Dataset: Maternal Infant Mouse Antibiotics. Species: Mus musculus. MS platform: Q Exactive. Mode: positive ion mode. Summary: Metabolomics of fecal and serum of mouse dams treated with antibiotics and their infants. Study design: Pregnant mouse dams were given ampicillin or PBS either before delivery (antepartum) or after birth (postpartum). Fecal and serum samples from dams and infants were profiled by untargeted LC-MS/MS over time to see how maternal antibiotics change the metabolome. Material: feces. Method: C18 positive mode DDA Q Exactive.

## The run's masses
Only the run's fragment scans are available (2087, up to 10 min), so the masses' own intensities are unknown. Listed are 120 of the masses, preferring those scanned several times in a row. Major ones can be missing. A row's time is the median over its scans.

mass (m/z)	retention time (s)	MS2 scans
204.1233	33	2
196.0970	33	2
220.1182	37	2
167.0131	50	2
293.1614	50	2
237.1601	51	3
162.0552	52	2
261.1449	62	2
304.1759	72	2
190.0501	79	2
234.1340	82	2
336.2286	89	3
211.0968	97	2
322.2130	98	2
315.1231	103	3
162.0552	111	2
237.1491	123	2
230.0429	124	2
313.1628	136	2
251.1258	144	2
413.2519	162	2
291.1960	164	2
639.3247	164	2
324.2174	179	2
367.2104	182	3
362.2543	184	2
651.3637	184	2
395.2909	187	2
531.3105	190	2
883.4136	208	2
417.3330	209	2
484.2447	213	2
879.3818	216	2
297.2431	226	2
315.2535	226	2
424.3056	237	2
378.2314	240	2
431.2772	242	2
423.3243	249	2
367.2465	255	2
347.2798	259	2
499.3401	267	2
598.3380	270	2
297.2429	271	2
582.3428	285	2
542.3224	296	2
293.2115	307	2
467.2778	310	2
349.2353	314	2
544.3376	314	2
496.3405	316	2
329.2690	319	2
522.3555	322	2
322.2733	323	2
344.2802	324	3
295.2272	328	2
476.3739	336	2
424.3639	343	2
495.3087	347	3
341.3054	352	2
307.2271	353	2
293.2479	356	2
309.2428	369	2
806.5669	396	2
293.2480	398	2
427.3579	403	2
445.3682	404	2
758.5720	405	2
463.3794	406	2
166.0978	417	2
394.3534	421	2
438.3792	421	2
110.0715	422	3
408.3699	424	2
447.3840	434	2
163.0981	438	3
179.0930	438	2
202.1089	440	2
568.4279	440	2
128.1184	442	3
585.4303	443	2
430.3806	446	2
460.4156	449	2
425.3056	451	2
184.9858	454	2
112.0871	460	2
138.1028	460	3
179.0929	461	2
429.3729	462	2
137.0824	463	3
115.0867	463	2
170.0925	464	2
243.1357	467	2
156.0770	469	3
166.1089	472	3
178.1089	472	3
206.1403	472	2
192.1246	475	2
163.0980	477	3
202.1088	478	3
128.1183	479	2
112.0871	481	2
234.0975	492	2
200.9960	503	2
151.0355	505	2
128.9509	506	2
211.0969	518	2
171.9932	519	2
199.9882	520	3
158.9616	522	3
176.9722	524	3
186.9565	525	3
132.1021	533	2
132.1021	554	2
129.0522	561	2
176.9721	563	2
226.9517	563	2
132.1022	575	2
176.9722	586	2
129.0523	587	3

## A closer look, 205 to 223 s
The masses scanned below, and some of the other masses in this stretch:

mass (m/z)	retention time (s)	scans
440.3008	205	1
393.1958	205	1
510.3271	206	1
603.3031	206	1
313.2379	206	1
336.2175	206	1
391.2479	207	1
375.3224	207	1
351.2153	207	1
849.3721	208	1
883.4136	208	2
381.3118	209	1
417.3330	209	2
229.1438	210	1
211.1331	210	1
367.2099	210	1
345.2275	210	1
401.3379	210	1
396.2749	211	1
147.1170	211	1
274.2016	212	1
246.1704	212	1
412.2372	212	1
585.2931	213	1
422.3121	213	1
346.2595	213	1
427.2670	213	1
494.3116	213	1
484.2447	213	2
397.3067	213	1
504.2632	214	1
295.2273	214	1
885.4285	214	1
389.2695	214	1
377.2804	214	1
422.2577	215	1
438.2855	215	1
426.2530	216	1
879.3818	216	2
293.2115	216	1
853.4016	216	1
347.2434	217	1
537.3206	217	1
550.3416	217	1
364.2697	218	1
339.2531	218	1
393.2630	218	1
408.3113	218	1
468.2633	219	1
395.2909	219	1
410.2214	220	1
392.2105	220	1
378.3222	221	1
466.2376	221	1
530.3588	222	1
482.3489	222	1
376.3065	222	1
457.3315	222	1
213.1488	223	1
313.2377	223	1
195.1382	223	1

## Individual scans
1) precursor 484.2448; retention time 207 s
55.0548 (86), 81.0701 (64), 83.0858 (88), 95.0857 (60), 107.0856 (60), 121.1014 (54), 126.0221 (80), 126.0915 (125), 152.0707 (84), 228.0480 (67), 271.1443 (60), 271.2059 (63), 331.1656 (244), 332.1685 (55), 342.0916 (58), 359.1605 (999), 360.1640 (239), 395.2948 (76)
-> Ion formula C26H34N3O6+; adduct and structure open. (p = 0.98). Class: Tetrapyrroles and derivatives.
Peaks:
- 55.0548: C4H7+
- 81.0701: C6H9+
- 83.0858: C6H11+
- 95.0857: C7H11+
- 107.0856: C8H11+
- 126.0915: C7H12NO+
- 152.0707: C8H10NO2+
- 271.1443: C16H19N2O2+
- 271.2059: C19H27O+
- 331.1656: C18H23N2O4+ (loss of C8H11NO2)
- 359.1605: C19H23N2O5+ (loss of C7H11NO)

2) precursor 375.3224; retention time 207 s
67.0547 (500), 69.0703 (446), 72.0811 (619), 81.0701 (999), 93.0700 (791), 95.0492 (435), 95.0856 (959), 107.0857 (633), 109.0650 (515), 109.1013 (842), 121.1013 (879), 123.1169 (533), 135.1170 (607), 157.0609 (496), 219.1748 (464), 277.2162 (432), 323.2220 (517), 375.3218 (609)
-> Formula only (level 4): ion C20H43N2O4+; adduct uncertain.
Peaks:
- 67.0547: C5H7+
- 69.0703: C5H9+
- 72.0811: C4H10N+
- 81.0701: C6H9+
- 93.0700: C7H9+
- 95.0492: C6H7O+
- 95.0856: C7H11+
- 107.0857: C8H11+
- 109.0650: C7H9O+
- 109.1013: C8H13+
- 123.1169: C9H15+
- 135.1170: C10H15+
- 375.3218: C20H43N2O4+ (precursor)

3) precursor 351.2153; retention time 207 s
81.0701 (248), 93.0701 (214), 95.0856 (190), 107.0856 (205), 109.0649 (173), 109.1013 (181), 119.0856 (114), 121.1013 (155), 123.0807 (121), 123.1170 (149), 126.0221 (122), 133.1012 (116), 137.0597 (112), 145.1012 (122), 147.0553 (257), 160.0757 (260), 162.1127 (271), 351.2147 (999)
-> By mass alone: 162.1127 C7H16NO3+, 145.1012 C11H13+, 133.1012 C10H13+, 123.1170 C9H15+, 123.0807 C8H11O+, 119.0856 C9H11+, 109.1013 C8H13+, 109.0649 C7H9O+, 107.0856 C8H11+, 95.0856 C7H11+, 93.0701 C7H9+, 81.0701 C6H9+.

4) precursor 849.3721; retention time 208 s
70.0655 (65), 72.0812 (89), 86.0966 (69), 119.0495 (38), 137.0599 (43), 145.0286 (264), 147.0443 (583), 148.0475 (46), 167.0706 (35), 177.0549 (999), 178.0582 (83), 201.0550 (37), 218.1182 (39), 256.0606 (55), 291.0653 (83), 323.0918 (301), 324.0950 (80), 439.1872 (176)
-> By mass alone: 86.0966 C5H12N+, 72.0812 C4H10N+, 70.0655 C4H8N+.

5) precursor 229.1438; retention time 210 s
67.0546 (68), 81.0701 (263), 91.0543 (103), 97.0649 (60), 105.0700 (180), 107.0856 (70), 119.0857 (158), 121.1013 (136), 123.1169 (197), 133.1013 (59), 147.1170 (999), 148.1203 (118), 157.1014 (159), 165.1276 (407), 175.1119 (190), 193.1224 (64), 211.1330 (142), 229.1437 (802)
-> [M+H]+ of C12H20O4. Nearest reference: FA 12:2;O2; the fit is partial. Class: fatty acid.
Peaks:
- 67.0546: C5H7+ (loss of C7H14O4)
- 81.0701: C6H9+ (loss of C6H12O4)
- 91.0543: C7H7+
- 97.0649: C6H9O+ (loss of C6H12O3)
- 105.0700: C8H9+
- 107.0856: C8H11+ (loss of C4H10O4)
- 119.0857: C9H11+
- 123.1169: C9H15+ (loss of C3H6O4)
- 133.1013: C10H13+
- 147.1170: C11H15+
- 157.1014: C12H13+
- 165.1276: C11H17O+ (loss of CH2O2 + H2O)
- 175.1119: C12H15O+ (loss of 3 H2O)
- 193.1224: C12H17O2+ (loss of 2 H2O)
- 229.1437: C12H21O4+ (precursor)

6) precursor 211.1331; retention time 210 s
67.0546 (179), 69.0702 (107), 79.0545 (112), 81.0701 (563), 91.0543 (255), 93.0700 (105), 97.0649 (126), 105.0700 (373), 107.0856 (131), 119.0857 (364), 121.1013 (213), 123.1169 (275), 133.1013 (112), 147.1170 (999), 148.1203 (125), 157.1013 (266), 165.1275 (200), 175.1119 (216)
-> Elutes with scan 5, and together they fit one molecule, C12H20O4, as [M+H]+ there and [M+H-H2O]+ here. That would make the ion C12H19O3+.
Peaks:
- 67.0546: C5H7+ (loss of C7H12O3)
- 69.0702: C5H9+ (loss of C7H10O3)
- 79.0545: C6H7+ (loss of C6H12O3)
- 81.0701: C6H9+ (loss of C6H10O3)
- 91.0543: C7H7+ (loss of C5H12O3)
- 93.0700: C7H9+ (loss of C5H10O3)
- 97.0649: C6H9O+ (loss of C6H10O2)
- 105.0700: C8H9+ (loss of C4H10O3)
- 107.0856: C8H11+ (loss of C4H8O3)
- 119.0857: C9H11+ (loss of C3H8O3)
- 123.1169: C9H15+ (loss of C3H4O3)
- 133.1013: C10H13+ (loss of C2H6O3)
- 147.1170: C11H15+ (loss of CH2O2 + H2O)
- 157.1013: C12H13+ (loss of 3 H2O)
- 165.1275: C11H17O+ (loss of CH2O2)
- 175.1119: C12H15O+ (loss of 2 H2O)

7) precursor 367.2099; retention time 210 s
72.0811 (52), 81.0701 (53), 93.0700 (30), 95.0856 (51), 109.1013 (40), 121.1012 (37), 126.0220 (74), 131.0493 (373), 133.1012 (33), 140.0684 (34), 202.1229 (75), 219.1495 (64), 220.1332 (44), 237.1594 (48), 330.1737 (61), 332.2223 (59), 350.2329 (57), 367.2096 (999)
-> Ion formula probably C18H32NaO6+.

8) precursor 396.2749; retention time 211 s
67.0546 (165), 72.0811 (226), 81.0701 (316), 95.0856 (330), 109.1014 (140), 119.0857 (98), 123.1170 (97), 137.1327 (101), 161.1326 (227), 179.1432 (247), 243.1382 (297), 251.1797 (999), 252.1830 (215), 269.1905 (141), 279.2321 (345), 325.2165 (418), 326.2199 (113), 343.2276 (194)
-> Ion formula C22H38NO5+; adduct and structure open. (p = 0.99). Class: Steroids and steroid derivatives.
Peaks:
- 67.0546: C5H7+
- 81.0701: C6H9+
- 95.0856: C7H11+
- 109.1014: C8H13+
- 119.0857: C9H11+
- 123.1170: C9H15+
- 137.1327: C10H17+
- 161.1326: C12H17+
- 179.1432: C12H19O+
- 251.1797: C19H23+
- 269.1905: C19H25O+
- 279.2321: C18H31O2+ (loss of C4H7NO3)
- 325.2165: C22H29O2+
- 343.2276: C22H31O3+ (loss of 2 H2O + NH3)

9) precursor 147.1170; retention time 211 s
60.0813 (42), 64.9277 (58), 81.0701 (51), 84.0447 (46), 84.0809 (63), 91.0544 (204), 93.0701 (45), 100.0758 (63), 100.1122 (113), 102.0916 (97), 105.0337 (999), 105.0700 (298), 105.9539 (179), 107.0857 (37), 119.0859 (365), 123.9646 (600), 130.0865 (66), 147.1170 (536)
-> Ion formula C11H15+; adduct and structure open. Possibly formed in the source. Some main peaks are unassigned, so the spectrum may be mixed.

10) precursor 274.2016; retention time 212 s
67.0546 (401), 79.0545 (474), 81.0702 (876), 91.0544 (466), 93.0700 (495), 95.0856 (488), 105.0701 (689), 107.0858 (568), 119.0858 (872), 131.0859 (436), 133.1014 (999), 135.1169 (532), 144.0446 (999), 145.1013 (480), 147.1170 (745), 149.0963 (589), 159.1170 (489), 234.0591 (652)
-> Ion formula C14H28NO4+; adduct and structure open. (p = 0.93).
Peaks:
- 67.0546: C5H7+
- 79.0545: C6H7+
- 81.0702: C6H9+ (loss of C8H19NO4)
- 91.0544: C7H7+
- 93.0700: C7H9+
- 95.0856: C7H11+ (loss of C7H17NO4)
- 105.0701: C8H9+
- 107.0858: C8H11+
- 119.0858: C9H11+
- 131.0859: C10H11+
- 133.1014: C10H13+
- 135.1169: C10H15+
- 145.1013: C11H13+
- 147.1170: C11H15+
- 149.0963: C10H13O+
- 159.1170: C12H15+

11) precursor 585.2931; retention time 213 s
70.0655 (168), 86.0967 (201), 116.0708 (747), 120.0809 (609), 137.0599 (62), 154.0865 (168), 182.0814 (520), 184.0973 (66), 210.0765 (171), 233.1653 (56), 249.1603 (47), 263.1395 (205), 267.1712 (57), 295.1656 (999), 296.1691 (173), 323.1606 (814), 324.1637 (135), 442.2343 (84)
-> Likely formula C30H40N4O8 ([M+H]+, ion C30H41N4O8+). (p = 0.76).
Peaks:
- 70.0655: C4H8N+
- 86.0967: C5H12N+
- 116.0708: C5H10NO2+
- 120.0809: C8H10N+
- 137.0599: C8H9O2+
- 154.0865: C8H12NO2+
- 182.0814: C9H12NO3+
- 184.0973: C9H14NO3+
- 210.0765: C10H12NO4+
- 233.1653: C14H21N2O+
- 249.1603: C14H21N2O2+
- 263.1395: C14H19N2O3+
- 267.1712: C14H23N2O3+
- 295.1656: C15H23N2O4+
- 323.1606: C16H23N2O5+
- 442.2343: C24H32N3O5+ (loss of C6H9NO3)

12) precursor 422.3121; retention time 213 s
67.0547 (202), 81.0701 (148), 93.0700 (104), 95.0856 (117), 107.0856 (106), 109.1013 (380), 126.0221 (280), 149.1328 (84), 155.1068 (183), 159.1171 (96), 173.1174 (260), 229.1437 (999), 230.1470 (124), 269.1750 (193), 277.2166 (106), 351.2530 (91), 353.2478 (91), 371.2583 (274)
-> Likely the lipid MG 18:1;O3 (C21H40O7, [M+NH4]+). (p = 0.71).
Peaks:
- 67.0547: C5H7+
- 81.0701: C6H9+
- 93.0700: C7H9+
- 95.0856: C7H11+
- 107.0856: C8H11+
- 109.1013: C8H13+
- 149.1328: C11H17+
- 155.1068: C9H15O2+
- 159.1171: C12H15+
- 173.1174: C9H17O3+
- 229.1437: C12H21O4+
- 277.2166: C18H29O2+
- 351.2530: C21H35O4+

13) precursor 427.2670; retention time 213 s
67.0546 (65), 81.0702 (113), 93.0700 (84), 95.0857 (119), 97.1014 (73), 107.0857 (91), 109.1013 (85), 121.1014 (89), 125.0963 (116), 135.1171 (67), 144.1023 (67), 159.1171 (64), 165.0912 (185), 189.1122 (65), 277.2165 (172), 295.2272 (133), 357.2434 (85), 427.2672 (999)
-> Appears at about the same time as scan 12, and together they fit one molecule, C21H40O7, as [M+NH4]+ there and [M+Na]+ here. Without that clue: By mass alone: 159.1171 C12H15+, 144.1023 C7H14NO2+, 135.1171 C10H15+, 125.0963 C8H13O+, 109.1013 C8H13+, 107.0857 C8H11+, 97.1014 C7H13+, 95.0857 C7H11+, 93.0700 C7H9+, 81.0702 C6H9+, 67.0546 C5H7+.

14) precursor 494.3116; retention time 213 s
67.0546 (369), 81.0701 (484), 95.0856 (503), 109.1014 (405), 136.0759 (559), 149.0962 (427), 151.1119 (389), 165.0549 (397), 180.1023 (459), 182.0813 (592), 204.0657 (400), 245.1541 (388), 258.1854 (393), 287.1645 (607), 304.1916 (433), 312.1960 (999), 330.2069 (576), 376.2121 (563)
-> Ion formula probably C27H44NO7+. This scan alone may not settle the call. (p = 0.72).
Peaks:
- 67.0546: C5H7+
- 81.0701: C6H9+
- 95.0856: C7H11+
- 109.1014: C8H13+
- 136.0759: C8H10NO+
- 149.0962: C10H13O+
- 151.1119: C10H15O+
- 165.0549: C9H9O3+
- 180.1023: C10H14NO2+
- 182.0813: C9H12NO3+
- 204.0657: C11H10NO3+
- 245.1541: C16H21O2+
- 258.1854: C17H24NO+
- 287.1645: C18H23O3+
- 304.1916: C18H26NO3+ (loss of C9H18O4)
- 330.2069: C20H28NO3+ (loss of C7H16O4)
- 376.2121: C21H30NO5+ (loss of C6H14O2)

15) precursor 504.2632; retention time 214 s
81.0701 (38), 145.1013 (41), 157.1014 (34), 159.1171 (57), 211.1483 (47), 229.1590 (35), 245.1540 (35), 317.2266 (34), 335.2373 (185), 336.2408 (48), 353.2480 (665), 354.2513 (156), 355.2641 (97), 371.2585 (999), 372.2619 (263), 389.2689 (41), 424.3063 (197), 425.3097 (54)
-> Likely formula C24H38O8S ([M+NH4]+, ion C24H42NO8S+).

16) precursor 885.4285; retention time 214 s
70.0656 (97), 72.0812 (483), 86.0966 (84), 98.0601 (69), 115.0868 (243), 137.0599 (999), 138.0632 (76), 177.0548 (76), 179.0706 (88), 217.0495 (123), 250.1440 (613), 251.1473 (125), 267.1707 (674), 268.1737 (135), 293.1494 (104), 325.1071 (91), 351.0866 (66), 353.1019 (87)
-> By mass alone: 137.0599 C8H9O2+, 115.0868 C5H11N2O+, 98.0601 C5H8NO+, 86.0966 C5H12N+, 72.0812 C4H10N+, 70.0656 C4H8N+.

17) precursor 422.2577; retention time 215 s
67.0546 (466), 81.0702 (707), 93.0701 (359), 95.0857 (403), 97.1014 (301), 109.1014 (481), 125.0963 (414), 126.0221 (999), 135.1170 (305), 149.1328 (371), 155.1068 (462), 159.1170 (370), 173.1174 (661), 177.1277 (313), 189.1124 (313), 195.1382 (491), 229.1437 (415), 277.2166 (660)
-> A weak lead: FA 18:1;O2 amide of taurine, C20H39NO6S, [M+H]+. (p = 0.72).
Peaks:
- 67.0546: C5H7+
- 81.0702: C6H9+
- 93.0701: C7H9+
- 95.0857: C7H11+
- 97.1014: C7H13+
- 109.1014: C8H13+
- 125.0963: C8H13O+
- 126.0221: C2H8NO3S+
- 135.1170: C10H15+
- 149.1328: C11H17+
- 155.1068: C9H15O2+
- 159.1170: C12H15+
- 173.1174: C9H17O3+
- 177.1277: C12H17O+
- 189.1124: C9H17O4+
- 195.1382: C12H19O2+
- 229.1437: C12H21O4+ (loss of C8H19NO2S)
- 277.2166: C18H29O2+

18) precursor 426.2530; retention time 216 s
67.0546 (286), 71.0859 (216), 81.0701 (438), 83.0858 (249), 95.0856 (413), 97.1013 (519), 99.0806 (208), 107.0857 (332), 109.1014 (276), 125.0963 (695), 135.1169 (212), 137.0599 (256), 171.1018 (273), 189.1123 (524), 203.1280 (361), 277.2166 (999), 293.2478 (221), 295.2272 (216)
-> By mass alone: 171.1018 C9H15O3+, 137.0599 C8H9O2+, 135.1169 C10H15+, 125.0963 C8H13O+, 109.1014 C8H13+, 107.0857 C8H11+, 99.0806 C6H11O+, 97.1013 C7H13+, 95.0856 C7H11+, 83.0858 C6H11+, 81.0701 C6H9+, 71.0859 C5H11+, 67.0546 C5H7+. Tentative formulas, best first: C19H40NO7S+ 0.10.

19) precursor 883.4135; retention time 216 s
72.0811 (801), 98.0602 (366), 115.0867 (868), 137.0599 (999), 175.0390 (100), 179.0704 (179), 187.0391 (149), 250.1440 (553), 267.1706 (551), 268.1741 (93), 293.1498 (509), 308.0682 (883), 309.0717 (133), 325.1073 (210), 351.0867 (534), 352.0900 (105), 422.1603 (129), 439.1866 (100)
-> By mass alone: 137.0599 C8H9O2+, 115.0867 C5H11N2O+, 98.0602 C5H8NO+, 72.0811 C4H10N+.

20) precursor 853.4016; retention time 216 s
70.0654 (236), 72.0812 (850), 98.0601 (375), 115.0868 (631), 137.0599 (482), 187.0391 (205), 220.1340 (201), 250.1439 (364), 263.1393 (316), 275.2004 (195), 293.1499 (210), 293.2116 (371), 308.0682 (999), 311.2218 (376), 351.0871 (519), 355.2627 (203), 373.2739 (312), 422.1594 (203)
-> By mass alone: 137.0599 C8H9O2+, 115.0868 C5H11N2O+, 98.0601 C5H8NO+, 72.0812 C4H10N+, 70.0654 C4H8N+.

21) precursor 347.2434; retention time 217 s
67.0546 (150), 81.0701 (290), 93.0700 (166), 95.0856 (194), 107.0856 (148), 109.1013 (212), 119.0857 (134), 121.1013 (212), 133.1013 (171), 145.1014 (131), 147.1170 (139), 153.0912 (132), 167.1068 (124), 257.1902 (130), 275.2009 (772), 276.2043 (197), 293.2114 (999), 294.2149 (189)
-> Likely formula C18H34O6 ([M+H]+, ion C18H35O6+). (p = 1.00). Class: Fatty Acyls.
Peaks:
- 67.0546: C5H7+
- 81.0701: C6H9+
- 93.0700: C7H9+
- 95.0856: C7H11+
- 107.0856: C8H11+
- 109.1013: C8H13+
- 119.0857: C9H11+
- 133.1013: C10H13+
- 145.1014: C11H13+
- 147.1170: C11H15+
- 153.0912: C9H13O2+
- 167.1068: C10H15O2+
- 257.1902: C18H25O+
- 275.2009: C18H27O2+
- 293.2114: C18H29O3+ (loss of 3 H2O)

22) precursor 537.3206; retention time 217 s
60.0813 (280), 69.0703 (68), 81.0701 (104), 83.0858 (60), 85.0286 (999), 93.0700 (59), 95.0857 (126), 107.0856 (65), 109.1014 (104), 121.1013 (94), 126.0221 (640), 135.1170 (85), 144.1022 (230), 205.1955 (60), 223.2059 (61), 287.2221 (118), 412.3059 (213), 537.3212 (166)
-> Likely formula C25H48N2O8S ([M+H]+, ion C25H49N2O8S+). (p = 0.98). Class: Fatty Acyls.
Ranked candidates for C25H48N2O8S [M+H]+:
- 0.21 C[N+](C)(C)CC(CC(=O)[O-])OC(=O)CCCCCCCCCCCCCCC(=O)NCCS(=O)(=O)O (in silico)
- 0.79 none of these
Peaks:
- 60.0813: C3H10N+
- 69.0703: C5H9+
- 81.0701: C6H9+
- 83.0858: C6H11+
- 85.0286: C4H5O2+
- 93.0700: C7H9+
- 95.0857: C7H11+
- 107.0856: C8H11+
- 109.1014: C8H13+
- 126.0221: C2H8NO3S+
- 135.1170: C10H15+
- 144.1022: C7H14NO2+
- 205.1955: C15H25+
- 223.2059: C15H27O+
- 287.2221: C16H31O4+
- 412.3059: C23H42NO5+ (loss of C2H7NO3S)
- 537.3212: C25H49N2O8S+ (precursor)

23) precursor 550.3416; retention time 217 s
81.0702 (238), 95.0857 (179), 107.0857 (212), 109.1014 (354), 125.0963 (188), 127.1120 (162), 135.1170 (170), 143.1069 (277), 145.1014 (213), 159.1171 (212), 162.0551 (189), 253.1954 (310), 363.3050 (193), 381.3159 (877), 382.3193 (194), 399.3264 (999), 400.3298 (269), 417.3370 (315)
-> Likely formula C27H48O8S ([M+NH4]+, ion C27H52NO8S+). (p = 0.93). Class: Steroids and steroid derivatives.
Ranked candidates for C27H48O8S [M+NH4]+:
- 0.14 CC(CCCC(C)(O)COS(=O)(=O)O)C1CCC2C3C(O)CC4CC(O)CCC4(C)C3CC(O)C12C
- 0.06 5b-Cyprinol sulfate, CC(CCCC(CO)COS(=O)(=O)O)C1CCC2C3C(O)CC4CC(O)CCC4(C)C3CC(O)C12C
- 0.03 CC(CO)C(CCC(C)C1CCC2C3C(O)CC4CC(O)CCC4(C)C3CC(O)C12C)OS(=O)(=O)O (in silico)
- 0.77 none of these
Peaks:
- 81.0702: C6H9+
- 95.0857: C7H11+
- 107.0857: C8H11+
- 109.1014: C8H13+
- 125.0963: C8H13O+
- 127.1120: C8H15O+
- 135.1170: C10H15+
- 143.1069: C8H15O2+
- 145.1014: C11H13+
- 159.1171: C12H15+
- 162.0551: C9H8NO2+
- 253.1954: C19H25+

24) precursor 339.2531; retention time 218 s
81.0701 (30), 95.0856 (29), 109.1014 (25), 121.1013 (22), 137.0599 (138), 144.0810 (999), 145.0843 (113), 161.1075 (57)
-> Ion formula C20H35O4+; adduct and structure open. This scan alone may not settle the call. Some main peaks are unassigned, so the spectrum may be mixed.

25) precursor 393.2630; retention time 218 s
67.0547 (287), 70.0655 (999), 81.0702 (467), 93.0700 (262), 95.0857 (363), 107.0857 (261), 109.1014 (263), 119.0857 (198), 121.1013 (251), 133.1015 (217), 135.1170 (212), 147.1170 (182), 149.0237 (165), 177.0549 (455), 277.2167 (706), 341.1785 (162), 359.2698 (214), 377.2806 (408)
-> By mass alone: 147.1170 C11H15+, 135.1170 C10H15+, 133.1015 C10H13+, 119.0857 C9H11+, 109.1014 C8H13+, 107.0857 C8H11+, 95.0857 C7H11+, 93.0700 C7H9+, 81.0702 C6H9+, 70.0655 C4H8N+, 67.0547 C5H7+.

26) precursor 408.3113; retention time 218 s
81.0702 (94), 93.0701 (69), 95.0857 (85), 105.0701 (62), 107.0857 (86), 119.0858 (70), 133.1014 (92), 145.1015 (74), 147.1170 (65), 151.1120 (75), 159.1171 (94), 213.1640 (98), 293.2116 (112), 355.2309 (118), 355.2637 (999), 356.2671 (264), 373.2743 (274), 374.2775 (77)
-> Tentatively 7alpha-hydroxy-3-oxo-5beta-cholan-24-oate, CC(CCC(=O)O)C1CCC2C3C(O)CC4CC(=O)CCC4(C)C3CCC12C or a related isomer (C24H38O4, [M+NH4]+). (p = 0.67). Class: Steroids and steroid derivatives.
Peaks:
- 81.0702: C6H9+
- 93.0701: C7H9+
- 95.0857: C7H11+
- 105.0701: C8H9+
- 107.0857: C8H11+
- 119.0858: C9H11+
- 133.1014: C10H13+
- 145.1015: C11H13+
- 147.1170: C11H15+
- 151.1120: C10H15O+
- 159.1171: C12H15+
- 213.1640: C16H21+
- 293.2116: C18H29O3+ (loss of C6H13NO)
- 355.2637: C24H35O2+ (loss of 2 H2O + NH3)
- 373.2743: C24H37O3+ (loss of H2O + NH3)

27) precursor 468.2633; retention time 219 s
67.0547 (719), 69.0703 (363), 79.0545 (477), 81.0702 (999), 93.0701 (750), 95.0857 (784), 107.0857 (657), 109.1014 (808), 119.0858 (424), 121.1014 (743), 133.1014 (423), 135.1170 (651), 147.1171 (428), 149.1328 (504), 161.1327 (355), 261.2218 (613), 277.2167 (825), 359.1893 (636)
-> By mass alone: 161.1327 C12H17+, 149.1328 C11H17+, 147.1171 C11H15+, 135.1170 C10H15+, 133.1014 C10H13+, 119.0858 C9H11+, 109.1014 C8H13+, 107.0857 C8H11+, 95.0857 C7H11+, 93.0701 C7H9+, 81.0702 C6H9+, 79.0545 C6H7+, 69.0703 C5H9+, 67.0547 C5H7+. Tentative formulas, best first: C21H42NO8S+ 0.35.

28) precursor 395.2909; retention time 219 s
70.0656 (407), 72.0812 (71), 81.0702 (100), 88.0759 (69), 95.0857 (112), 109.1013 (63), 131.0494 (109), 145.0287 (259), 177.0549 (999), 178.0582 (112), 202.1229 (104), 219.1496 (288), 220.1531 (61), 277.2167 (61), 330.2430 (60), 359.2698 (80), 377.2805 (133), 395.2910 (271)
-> Ion formula probably C22H39N2O4+. (p = 0.78).
Peaks:
- 70.0656: C4H8N+
- 72.0812: C4H10N+
- 81.0702: C6H9+
- 88.0759: C4H10NO+
- 95.0857: C7H11+
- 109.1013: C8H13+
- 131.0494: C9H7O+
- 145.0287: C9H5O2+
- 177.0549: C10H9O3+
- 202.1229: C13H16NO+
- 219.1496: C13H19N2O+ (loss of C9H20O3)
- 277.2167: C18H29O2+ (loss of C4H10N2O2)
- 330.2430: C21H32NO2+
- 359.2698: C22H35N2O2+ (loss of 2 H2O)
- 377.2805: C22H37N2O3+ (loss of H2O)
- 395.2910: C22H39N2O4+ (precursor)

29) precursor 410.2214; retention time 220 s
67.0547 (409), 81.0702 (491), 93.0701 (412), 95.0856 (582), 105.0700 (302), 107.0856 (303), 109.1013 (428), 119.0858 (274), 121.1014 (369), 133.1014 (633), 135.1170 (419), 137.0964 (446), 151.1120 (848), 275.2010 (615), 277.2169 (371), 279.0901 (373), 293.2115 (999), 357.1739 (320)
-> Ion formula probably C18H36NO7S+. (p = 0.78).
Peaks:
- 67.0547: C5H7+
- 81.0702: C6H9+
- 93.0701: C7H9+
- 95.0856: C7H11+
- 105.0700: C8H9+
- 107.0856: C8H11+
- 109.1013: C8H13+
- 119.0858: C9H11+
- 133.1014: C10H13+
- 135.1170: C10H15+
- 137.0964: C9H13O+
- 151.1120: C10H15O+
- 279.0901: C11H19O6S+ (loss of C7H17NO)
- 357.1739: C18H29O5S+ (loss of 2 H2O + NH3)

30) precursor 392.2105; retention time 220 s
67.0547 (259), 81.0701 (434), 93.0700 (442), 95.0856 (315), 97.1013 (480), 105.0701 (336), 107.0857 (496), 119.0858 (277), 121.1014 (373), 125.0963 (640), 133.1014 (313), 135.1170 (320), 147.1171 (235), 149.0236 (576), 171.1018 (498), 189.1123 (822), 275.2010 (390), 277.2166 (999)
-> Ion formula probably C18H34NO6S+. This scan alone may not settle the call. (p = 0.72).
Peaks:
- 67.0547: C5H7+
- 81.0701: C6H9+
- 93.0700: C7H9+
- 95.0856: C7H11+
- 97.1013: C7H13+
- 105.0701: C8H9+
- 107.0857: C8H11+
- 119.0858: C9H11+
- 125.0963: C8H13O+
- 133.1014: C10H13+
- 135.1170: C10H15+
- 147.1171: C11H15+
- 149.0236: C8H5O3+
- 171.1018: C9H15O3+
- 189.1123: C9H17O4+

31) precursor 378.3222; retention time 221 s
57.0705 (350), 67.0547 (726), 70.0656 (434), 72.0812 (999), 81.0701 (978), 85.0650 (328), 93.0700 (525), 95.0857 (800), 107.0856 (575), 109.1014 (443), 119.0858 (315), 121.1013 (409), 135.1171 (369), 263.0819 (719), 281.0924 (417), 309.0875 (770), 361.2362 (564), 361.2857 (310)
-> Ion formula probably C20H44NO5+. The call may need more than this one scan. (p = 0.61).
Peaks:
- 57.0705: C4H9+
- 67.0547: C5H7+
- 81.0701: C6H9+
- 85.0650: C5H9O+
- 93.0700: C7H9+
- 95.0857: C7H11+
- 107.0856: C8H11+
- 109.1014: C8H13+
- 119.0858: C9H11+
- 135.1171: C10H15+

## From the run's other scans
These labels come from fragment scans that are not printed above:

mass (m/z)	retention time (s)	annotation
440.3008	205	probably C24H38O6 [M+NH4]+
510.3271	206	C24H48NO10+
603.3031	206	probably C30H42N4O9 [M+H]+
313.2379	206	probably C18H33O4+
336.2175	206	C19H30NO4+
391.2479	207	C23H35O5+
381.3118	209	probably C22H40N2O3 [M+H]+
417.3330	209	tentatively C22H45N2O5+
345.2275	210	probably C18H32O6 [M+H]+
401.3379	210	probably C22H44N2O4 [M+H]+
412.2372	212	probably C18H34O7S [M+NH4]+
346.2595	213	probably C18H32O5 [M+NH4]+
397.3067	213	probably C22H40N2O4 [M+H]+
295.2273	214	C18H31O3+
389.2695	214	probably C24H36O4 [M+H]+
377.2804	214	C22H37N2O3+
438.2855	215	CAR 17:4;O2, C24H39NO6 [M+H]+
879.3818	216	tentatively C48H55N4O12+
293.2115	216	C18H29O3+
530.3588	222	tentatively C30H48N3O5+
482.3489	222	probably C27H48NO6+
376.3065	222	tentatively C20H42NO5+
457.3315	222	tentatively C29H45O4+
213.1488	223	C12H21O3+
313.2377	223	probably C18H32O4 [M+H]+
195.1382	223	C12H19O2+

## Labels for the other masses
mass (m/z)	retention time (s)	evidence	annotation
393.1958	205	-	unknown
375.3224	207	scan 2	C20H43N2O4+
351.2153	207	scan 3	unknown
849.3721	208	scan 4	unknown
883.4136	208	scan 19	unknown
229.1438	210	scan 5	tentatively FA 12:2;O2 or an isomer, C12H20O4 [M+H]+
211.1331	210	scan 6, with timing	probably [M+H-H2O]+ of the molecule that gives 229.1438 (tentatively FA 12:2;O2 or an isomer)
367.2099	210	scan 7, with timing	probably [M+Na]+ of the molecule that gives 345.2275 (C18H32O6)
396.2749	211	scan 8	C22H38NO5+
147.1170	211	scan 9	probably C11H15+ (the spectrum may be mixed)
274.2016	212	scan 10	C14H28NO4+
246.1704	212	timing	probably [M+NH4]+ of the molecule that gives 229.1438 (tentatively FA 12:2;O2 or an isomer)
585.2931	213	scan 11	probably C30H40N4O8 [M+H]+
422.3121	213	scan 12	likely MG 18:1;O3, C21H40O7 [M+NH4]+
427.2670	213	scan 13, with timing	probably [M+Na]+ of the molecule that gives 422.3121 (likely MG 18:1;O3)
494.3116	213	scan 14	tentatively C27H44NO7+
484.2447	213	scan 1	C26H34N3O6+
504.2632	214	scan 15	probably C24H38O8S [M+NH4]+
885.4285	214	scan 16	unknown
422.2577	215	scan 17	tentatively FA 18:1;O2 amide of taurine, C20H39NO6S [M+H]+
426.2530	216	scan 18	unknown
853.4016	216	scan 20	unknown
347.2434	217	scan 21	probably C18H34O6 [M+H]+
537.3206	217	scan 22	probably C25H48N2O8S [M+H]+
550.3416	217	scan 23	probably C27H48O8S [M+NH4]+
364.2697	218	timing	probably [M+NH4]+ of the molecule that gives 347.2434 (C18H34O6)
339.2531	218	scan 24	probably C20H35O4+ (the spectrum may be mixed)
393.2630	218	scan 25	unknown
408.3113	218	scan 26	tentatively 7alpha-hydroxy-3-oxo-5beta-cholan-24-oate or an isomer, C24H38O4 [M+NH4]+
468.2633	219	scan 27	unknown
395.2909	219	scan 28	tentatively C22H39N2O4+
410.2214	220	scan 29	tentatively C18H36NO7S+
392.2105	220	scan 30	tentatively C18H34NO6S+
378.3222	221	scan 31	tentatively C20H44NO5+
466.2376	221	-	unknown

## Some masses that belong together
- At 210 s, 3 masses probably come from one molecule, tentatively FA 12:2;O2 or an isomer (C12H20O4): 229.1438 [M+H]+, 246.1704 [M+NH4]+ and 211.1331 [M+H-H2O]+.
- At 210 s, 2 masses probably come from one molecule, C18H32O6: 345.2275 [M+H]+ and 367.2099 [M+Na]+.
- At 213 s, 2 masses probably come from one molecule, likely MG 18:1;O3 (C21H40O7): 422.3121 [M+NH4]+ and 427.2670 [M+Na]+.
- At 217 s, 2 masses probably come from one molecule, C18H34O6: 347.2434 [M+H]+ and 364.2697 [M+NH4]+.